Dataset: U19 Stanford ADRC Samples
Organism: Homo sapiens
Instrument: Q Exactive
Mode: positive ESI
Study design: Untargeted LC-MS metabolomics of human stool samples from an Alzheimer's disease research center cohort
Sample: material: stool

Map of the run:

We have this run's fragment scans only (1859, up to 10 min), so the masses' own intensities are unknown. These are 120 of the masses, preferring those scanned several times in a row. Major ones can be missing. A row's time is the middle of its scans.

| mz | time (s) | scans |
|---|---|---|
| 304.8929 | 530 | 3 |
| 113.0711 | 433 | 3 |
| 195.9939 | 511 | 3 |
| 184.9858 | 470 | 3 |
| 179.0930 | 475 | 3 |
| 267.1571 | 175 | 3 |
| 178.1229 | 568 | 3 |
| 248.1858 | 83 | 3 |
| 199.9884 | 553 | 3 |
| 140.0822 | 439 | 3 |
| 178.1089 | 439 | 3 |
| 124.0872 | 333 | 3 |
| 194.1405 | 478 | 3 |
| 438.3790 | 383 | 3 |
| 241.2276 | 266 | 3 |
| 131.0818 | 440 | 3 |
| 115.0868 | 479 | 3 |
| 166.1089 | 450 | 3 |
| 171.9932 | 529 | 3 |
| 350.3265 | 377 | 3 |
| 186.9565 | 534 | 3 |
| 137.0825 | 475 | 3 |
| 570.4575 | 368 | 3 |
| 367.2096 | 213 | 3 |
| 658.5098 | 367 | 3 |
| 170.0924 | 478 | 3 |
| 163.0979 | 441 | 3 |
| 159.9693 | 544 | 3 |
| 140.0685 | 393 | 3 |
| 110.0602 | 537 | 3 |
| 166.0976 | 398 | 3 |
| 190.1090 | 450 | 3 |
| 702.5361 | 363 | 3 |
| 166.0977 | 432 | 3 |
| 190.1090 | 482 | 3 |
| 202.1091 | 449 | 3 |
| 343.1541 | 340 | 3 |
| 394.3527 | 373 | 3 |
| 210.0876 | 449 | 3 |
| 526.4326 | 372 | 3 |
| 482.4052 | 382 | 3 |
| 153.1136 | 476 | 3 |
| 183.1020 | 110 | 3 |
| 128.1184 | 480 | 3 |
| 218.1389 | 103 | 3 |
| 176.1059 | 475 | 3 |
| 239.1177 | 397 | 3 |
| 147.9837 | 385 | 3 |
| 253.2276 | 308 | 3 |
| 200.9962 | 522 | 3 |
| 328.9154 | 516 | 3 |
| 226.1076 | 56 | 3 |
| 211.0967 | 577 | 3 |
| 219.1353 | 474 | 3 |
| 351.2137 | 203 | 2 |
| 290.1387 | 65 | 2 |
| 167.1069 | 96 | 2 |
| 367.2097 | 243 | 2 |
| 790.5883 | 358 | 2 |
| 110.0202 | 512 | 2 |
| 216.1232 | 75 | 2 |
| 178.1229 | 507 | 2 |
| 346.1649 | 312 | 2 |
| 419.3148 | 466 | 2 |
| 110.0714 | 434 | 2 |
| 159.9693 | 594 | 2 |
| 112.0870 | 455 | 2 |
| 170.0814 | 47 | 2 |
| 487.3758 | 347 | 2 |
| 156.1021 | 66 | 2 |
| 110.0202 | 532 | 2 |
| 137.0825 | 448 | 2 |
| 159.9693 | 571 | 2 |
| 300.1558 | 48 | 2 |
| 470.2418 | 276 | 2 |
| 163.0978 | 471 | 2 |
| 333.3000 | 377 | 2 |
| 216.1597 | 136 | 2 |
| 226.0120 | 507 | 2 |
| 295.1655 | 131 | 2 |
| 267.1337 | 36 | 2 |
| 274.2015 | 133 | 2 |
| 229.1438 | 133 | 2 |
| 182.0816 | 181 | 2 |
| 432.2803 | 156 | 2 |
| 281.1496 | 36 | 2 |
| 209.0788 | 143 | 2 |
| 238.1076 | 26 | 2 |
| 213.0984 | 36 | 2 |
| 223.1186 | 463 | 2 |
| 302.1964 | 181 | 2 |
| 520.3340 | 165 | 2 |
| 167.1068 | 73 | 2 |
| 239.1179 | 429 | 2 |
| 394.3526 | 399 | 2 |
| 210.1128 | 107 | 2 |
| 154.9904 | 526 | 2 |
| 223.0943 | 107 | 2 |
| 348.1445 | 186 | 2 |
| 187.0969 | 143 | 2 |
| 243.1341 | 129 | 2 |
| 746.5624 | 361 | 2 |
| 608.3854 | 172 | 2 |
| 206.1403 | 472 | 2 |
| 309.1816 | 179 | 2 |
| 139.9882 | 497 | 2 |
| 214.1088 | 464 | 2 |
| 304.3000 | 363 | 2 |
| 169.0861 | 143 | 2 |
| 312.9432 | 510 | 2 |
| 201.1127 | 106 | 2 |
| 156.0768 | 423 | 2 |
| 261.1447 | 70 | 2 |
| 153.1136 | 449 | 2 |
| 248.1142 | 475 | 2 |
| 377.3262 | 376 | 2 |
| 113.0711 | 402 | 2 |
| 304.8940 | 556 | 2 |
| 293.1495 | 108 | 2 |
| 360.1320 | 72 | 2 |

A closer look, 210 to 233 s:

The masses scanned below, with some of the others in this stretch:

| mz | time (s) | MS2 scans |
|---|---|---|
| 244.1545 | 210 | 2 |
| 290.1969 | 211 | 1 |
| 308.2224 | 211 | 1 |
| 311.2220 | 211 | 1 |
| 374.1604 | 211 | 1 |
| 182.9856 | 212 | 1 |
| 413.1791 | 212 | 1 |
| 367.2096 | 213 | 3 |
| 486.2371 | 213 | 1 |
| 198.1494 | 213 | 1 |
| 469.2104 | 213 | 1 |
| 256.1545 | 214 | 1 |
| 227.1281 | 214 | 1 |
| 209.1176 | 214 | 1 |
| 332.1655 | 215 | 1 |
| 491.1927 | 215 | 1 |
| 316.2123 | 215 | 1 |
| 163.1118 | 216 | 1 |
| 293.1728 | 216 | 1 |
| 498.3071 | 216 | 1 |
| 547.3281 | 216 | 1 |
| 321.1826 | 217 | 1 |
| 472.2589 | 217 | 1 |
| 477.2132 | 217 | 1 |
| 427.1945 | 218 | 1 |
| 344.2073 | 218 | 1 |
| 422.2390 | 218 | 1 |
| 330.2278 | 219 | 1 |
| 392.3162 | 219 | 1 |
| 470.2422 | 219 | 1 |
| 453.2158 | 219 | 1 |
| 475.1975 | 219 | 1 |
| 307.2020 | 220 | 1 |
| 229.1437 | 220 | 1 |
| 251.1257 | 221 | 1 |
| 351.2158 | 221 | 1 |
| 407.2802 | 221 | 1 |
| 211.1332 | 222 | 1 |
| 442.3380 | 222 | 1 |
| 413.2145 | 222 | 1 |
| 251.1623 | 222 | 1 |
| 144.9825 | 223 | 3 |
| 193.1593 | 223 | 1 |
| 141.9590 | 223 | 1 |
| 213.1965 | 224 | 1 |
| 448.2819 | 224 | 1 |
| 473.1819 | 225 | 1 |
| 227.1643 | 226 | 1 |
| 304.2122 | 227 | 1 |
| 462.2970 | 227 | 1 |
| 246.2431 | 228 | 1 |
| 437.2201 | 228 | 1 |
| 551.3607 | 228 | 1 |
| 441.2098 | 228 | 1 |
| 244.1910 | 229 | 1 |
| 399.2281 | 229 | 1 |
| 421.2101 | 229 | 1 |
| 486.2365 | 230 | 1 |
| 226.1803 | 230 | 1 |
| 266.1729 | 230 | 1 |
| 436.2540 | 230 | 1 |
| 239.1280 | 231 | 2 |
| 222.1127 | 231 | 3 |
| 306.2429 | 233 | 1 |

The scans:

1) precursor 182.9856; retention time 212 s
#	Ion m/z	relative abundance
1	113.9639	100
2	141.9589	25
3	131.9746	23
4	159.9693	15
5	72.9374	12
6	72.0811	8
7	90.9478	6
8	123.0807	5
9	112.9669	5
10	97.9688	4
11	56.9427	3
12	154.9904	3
Reads as inorganic or metal-containing ion. Estimated probability 0.80.

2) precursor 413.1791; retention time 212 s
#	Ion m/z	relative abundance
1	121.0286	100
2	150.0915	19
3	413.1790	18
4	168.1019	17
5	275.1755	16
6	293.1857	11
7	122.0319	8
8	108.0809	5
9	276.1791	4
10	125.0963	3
Ion formula probably C18H30NaO9+.

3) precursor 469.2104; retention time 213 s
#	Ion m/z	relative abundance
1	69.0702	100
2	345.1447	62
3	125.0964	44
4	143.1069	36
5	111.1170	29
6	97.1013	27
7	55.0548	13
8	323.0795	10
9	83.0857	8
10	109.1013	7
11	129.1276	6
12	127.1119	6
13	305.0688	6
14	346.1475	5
Ion formula probably C20H37O10S+. This ion alone may not settle the call. Estimated probability 0.73.

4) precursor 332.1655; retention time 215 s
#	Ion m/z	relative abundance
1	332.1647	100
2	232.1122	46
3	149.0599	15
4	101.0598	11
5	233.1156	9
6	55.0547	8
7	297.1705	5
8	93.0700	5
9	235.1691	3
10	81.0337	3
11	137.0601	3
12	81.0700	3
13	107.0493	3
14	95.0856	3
Fragments with one fitting formula: 137.0601 C8H9O2+, 101.0598 C5H9O2+, 93.0700 C7H9+, 81.0337 C5H5O+, 55.0547 C4H7+. Formula candidates: C22H22NO2+, score 0.33. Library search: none.

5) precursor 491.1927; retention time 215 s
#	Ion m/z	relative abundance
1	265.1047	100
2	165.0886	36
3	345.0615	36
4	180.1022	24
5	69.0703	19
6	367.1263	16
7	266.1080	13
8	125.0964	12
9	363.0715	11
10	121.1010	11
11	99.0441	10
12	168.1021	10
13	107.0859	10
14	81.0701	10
Ion formula probably C20H36NaO10S+. A better scan would help confirm this. Estimated probability 0.76.

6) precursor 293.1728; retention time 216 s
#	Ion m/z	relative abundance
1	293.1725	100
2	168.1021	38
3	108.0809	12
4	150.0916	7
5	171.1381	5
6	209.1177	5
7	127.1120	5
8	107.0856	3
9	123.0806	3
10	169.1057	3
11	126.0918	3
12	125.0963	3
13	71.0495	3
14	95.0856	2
Ion formula probably C15H26NaO4+.

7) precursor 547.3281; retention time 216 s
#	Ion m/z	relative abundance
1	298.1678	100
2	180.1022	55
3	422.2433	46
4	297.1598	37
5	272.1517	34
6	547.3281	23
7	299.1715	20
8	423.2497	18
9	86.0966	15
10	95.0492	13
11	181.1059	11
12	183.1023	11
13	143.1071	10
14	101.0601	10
C32H43N4O4+; most likely C32H42N4O4 as [M+H]+. No structure assigned. A better scan would help confirm this. Estimated probability 0.73.

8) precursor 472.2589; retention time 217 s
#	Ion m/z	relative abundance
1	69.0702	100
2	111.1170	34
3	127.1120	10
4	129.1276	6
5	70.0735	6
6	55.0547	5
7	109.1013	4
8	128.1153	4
C20H42NO9S+; most likely C20H38O9S as [M+NH4]+. No structure assigned. This ion alone may not settle the call. Estimated probability 0.75.

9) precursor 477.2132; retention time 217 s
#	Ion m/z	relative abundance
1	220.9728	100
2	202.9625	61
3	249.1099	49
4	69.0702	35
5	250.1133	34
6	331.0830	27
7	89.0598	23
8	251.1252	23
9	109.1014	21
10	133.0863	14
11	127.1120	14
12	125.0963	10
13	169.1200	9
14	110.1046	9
Comes out with scan 8, and the two masses fit one molecule, C20H38O9S, as [M+NH4]+ there and [M+Na]+ here. So this ion is probably C20H38NaO9S+.

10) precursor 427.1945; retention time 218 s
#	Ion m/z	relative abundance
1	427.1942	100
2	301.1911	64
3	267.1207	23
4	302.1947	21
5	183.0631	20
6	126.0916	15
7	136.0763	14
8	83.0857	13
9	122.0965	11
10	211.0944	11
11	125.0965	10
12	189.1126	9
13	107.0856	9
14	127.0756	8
C19H32NaO9+; most likely C19H32O9 as [M+Na]+. No structure assigned.

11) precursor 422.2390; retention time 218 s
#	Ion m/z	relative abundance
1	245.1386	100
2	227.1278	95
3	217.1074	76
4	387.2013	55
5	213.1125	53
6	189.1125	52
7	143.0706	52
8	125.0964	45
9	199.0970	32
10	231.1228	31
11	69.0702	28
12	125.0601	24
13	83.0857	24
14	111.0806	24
Comes out with scan 10, and together they fit one molecule, C19H32O9, as [M+Na]+ there and [M+NH4]+ here. So this ion is probably C19H36NO9+.

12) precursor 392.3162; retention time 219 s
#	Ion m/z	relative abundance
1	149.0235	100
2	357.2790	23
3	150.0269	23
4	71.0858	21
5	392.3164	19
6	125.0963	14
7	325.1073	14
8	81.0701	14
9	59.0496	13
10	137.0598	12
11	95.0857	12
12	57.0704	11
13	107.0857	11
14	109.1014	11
Ion formula C24H42NO3+; adduct and structure open. Estimated probability 0.98.

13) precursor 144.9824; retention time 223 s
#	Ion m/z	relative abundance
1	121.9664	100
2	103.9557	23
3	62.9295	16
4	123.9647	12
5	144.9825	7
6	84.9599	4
Reads as inorganic or metal-containing ion. Estimated probability 0.80.

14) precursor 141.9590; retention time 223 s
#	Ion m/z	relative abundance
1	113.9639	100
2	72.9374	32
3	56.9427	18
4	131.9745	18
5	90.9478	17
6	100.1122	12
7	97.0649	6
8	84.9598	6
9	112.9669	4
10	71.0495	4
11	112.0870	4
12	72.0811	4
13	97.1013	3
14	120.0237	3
Reads as inorganic or metal-containing ion. Estimated probability 0.80.

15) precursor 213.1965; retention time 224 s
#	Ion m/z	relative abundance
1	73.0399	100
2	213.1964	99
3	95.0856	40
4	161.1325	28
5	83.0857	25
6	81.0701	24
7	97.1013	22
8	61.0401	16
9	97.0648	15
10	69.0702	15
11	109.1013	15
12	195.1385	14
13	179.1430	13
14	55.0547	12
C12H25N2O+; most likely C12H24N2O as [M+H]+. No structure assigned. Estimated probability 0.78.
Ranked candidates for C12H24N2O [M+H]+:
C=CCCCCCCCCCNC(N)=O (in silico) (0.20)
something else (0.80)

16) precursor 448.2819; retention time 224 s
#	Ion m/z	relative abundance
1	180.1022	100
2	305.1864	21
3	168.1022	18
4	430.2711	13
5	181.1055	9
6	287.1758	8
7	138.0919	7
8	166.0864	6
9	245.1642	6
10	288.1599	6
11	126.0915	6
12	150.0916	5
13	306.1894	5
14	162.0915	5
Neutral losses: H2O to 430.2711. Ion formula probably C24H38N3O5+. Estimated probability 0.61.

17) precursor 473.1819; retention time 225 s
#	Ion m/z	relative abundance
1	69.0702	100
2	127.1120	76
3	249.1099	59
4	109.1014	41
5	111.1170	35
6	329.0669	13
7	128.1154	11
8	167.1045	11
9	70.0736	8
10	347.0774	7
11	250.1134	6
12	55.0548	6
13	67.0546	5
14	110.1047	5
C20H34NaO9S+; most likely C20H34O9S as [M+Na]+. No structure assigned. Estimated probability 0.78.

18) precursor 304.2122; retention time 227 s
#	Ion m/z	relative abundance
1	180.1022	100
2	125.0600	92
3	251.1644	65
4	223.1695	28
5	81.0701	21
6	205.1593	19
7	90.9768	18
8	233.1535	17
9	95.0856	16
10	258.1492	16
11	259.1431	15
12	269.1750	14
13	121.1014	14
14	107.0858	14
Neutral losses: H2O + NH3 to 269.1750. C15H30NO5+; most likely C15H26O5 as [M+NH4]+. No structure assigned. Estimated probability 0.98.
Ranked candidates for C15H26O5 [M+NH4]+:
7-oxopentadecanedioic acid, O=C(O)CCCCCCCC(=O)CCCCCC(=O)O (0.11)
something else (0.89)

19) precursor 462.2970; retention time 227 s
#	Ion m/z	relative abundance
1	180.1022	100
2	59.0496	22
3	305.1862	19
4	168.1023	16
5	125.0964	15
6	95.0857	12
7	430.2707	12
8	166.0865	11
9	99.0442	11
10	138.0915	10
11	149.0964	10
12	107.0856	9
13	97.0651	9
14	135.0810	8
Neutral losses: CH4O to 430.2707. Ion formula probably C25H40N3O5+. This ion alone may not settle the call. Estimated probability 0.60.

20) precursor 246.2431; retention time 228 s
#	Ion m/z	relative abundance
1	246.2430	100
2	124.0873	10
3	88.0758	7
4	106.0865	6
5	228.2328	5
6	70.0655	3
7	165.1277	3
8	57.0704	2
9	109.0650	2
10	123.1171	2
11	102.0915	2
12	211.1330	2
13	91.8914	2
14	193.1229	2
Neutral losses: H2O to 228.2328. Ion formula C14H32NO2+; adduct and structure open. Estimated probability 1.00.

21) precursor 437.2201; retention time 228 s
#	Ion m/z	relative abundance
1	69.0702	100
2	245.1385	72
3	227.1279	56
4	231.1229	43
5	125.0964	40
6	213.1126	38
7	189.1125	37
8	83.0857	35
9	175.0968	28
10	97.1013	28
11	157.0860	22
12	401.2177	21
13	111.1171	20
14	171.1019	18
Fragments with one fitting formula: 157.0860 C8H13O3+, 125.0964 C8H13O+, 97.1013 C7H13+, 83.0857 C6H11+, 69.0702 C5H9+. No formula scored well. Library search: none.

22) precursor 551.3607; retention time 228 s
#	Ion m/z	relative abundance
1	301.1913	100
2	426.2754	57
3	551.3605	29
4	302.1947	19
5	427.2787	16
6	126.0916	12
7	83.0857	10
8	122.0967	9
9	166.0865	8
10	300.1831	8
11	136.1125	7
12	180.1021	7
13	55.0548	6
Ion formula probably C32H47N4O4+. Estimated probability 0.50.

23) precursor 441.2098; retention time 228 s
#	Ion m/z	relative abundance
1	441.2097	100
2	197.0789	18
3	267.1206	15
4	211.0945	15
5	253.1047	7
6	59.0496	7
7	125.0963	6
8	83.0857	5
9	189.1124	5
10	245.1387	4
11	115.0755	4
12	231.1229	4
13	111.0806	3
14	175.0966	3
Ion formula probably C20H34NaO9+.

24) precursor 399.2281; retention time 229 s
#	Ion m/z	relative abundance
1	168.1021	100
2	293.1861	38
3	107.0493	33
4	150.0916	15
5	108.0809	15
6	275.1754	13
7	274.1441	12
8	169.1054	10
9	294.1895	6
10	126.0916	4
C23H31N2O4+; most likely C23H30N2O4 as [M+H]+. No structure assigned. Estimated probability 0.85.

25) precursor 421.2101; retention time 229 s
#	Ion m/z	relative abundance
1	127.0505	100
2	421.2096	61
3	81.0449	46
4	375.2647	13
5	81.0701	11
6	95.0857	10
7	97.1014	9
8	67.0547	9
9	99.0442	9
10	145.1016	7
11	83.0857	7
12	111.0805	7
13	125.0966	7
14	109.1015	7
Appears at about the same time as scan 24, and together they fit one molecule, C23H30N2O4, as [M+H]+ there and [M+Na]+ here. That would make the ion C23H30N2NaO4+.

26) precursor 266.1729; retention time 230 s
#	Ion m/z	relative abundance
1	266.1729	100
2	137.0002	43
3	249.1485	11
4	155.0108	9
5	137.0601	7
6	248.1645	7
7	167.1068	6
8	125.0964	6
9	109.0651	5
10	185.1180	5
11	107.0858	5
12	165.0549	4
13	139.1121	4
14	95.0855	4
Ion formula C13H25NNaO3+; adduct and structure open. This ion alone may not settle the call.

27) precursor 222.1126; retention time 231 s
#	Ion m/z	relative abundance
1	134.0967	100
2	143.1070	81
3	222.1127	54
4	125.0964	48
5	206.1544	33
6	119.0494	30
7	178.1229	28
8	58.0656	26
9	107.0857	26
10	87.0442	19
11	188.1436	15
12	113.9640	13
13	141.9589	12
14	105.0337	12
Neutral losses: CO2 to 178.1229. C12H16NO3+; most likely C12H16NO3 as [M]+. No structure assigned. Estimated probability 0.79.
Ranked candidates for C12H16NO3 [M]+:
C[N+](C)(C)C(C(=O)O)C(=O)c1ccccc1 (in silico) (0.11)
something else (0.89)

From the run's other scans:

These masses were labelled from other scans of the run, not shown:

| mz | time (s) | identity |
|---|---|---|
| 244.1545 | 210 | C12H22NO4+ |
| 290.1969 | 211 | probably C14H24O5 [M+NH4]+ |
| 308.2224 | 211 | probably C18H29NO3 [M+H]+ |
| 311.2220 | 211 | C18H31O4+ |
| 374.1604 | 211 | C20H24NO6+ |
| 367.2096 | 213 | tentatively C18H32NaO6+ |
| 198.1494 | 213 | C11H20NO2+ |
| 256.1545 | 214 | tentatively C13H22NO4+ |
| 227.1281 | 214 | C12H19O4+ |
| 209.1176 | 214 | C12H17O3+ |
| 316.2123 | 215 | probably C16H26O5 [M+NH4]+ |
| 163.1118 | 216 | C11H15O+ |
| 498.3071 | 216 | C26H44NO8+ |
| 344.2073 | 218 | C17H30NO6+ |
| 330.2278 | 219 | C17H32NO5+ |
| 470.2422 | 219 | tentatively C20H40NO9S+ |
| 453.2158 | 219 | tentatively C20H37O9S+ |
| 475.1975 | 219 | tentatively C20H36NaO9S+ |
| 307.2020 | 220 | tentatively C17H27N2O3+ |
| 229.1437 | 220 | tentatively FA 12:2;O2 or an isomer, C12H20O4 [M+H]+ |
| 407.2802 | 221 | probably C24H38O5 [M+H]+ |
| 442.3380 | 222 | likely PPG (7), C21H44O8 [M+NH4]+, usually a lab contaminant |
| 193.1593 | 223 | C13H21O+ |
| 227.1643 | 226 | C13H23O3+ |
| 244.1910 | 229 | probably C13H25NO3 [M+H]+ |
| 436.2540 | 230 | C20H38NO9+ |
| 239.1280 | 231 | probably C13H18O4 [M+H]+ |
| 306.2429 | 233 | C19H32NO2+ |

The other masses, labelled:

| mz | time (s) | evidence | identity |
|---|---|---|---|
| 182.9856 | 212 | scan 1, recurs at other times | probably an inorganic or metal-containing ion (perhaps background, or a peak's tail) |
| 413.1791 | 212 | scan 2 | tentatively C18H30NaO9+ |
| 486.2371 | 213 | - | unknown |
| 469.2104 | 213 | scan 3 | tentatively C20H37O10S+ |
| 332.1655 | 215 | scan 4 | unknown |
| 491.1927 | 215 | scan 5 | tentatively C20H36NaO10S+ |
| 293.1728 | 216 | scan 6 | tentatively C15H26NaO4+ |
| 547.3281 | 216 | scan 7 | probably C32H42N4O4 [M+H]+ |
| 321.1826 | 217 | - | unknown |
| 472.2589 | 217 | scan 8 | probably C20H38O9S [M+NH4]+ |
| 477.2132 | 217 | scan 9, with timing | probably [M+Na]+ of the molecule that gives 472.2589 (C20H38O9S) |
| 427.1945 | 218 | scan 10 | probably C19H32O9 [M+Na]+ |
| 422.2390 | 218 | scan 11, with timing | probably [M+NH4]+ of the molecule that gives 427.1945 (C19H32O9) |
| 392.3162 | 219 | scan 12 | C24H42NO3+ |
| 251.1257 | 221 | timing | probably [M+Na]+ of the molecule that gives 229.1437 (tentatively FA 12:2;O2 or an isomer) |
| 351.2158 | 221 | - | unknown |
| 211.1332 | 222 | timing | probably [M+H-H2O]+ of the molecule that gives 229.1437 (tentatively FA 12:2;O2 or an isomer) |
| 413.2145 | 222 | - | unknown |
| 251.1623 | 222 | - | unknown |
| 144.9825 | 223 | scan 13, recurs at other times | probably an inorganic or metal-containing ion (perhaps background, or a peak's tail) |
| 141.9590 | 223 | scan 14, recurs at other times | probably an inorganic or metal-containing ion (perhaps background, or a peak's tail) |
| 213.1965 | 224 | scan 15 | probably C12H24N2O [M+H]+ |
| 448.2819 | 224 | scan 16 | tentatively C24H38N3O5+ |
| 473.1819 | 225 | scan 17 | probably C20H34O9S [M+Na]+ |
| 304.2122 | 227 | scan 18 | probably C15H26O5 [M+NH4]+ |
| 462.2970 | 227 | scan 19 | tentatively C25H40N3O5+ |
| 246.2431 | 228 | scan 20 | C14H32NO2+ |
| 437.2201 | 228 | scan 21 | unknown |
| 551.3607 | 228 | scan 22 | tentatively C32H47N4O4+ |
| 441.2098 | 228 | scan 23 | tentatively C20H34NaO9+ |
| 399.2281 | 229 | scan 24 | probably C23H30N2O4 [M+H]+ |
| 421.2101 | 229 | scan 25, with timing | probably [M+Na]+ of the molecule that gives 399.2281 (C23H30N2O4) |
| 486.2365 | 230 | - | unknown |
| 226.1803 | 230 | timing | probably [M+H-H2O]+ of the molecule that gives 244.1910 (C13H25NO3) |
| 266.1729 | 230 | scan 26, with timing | probably [M+Na]+ of the molecule that gives 244.1910 (C13H25NO3) |
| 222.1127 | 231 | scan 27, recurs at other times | probably C12H16NO3 [M]+ (perhaps background, or a peak's tail) |

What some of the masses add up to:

- At 217 s, 2 masses probably come from one molecule, C20H38O9S: 472.2589 [M+NH4]+ and 477.2132 [M+Na]+.
- At 218 s, 2 masses probably come from one molecule, C19H32O9: 427.1945 [M+Na]+ and 422.2390 [M+NH4]+.
- At 220 s, 3 masses probably come from one molecule, tentatively FA 12:2;O2 or an isomer (C12H20O4): 229.1437 [M+H]+, 251.1257 [M+Na]+ and 211.1332 [M+H-H2O]+.
- At 229 s, 3 masses probably come from one molecule, C13H25NO3: 244.1910 [M+H]+, 266.1729 [M+Na]+ and 226.1803 [M+H-H2O]+.
- At 229 s, 2 masses probably come from one molecule, C23H30N2O4: 399.2281 [M+H]+ and 421.2101 [M+Na]+.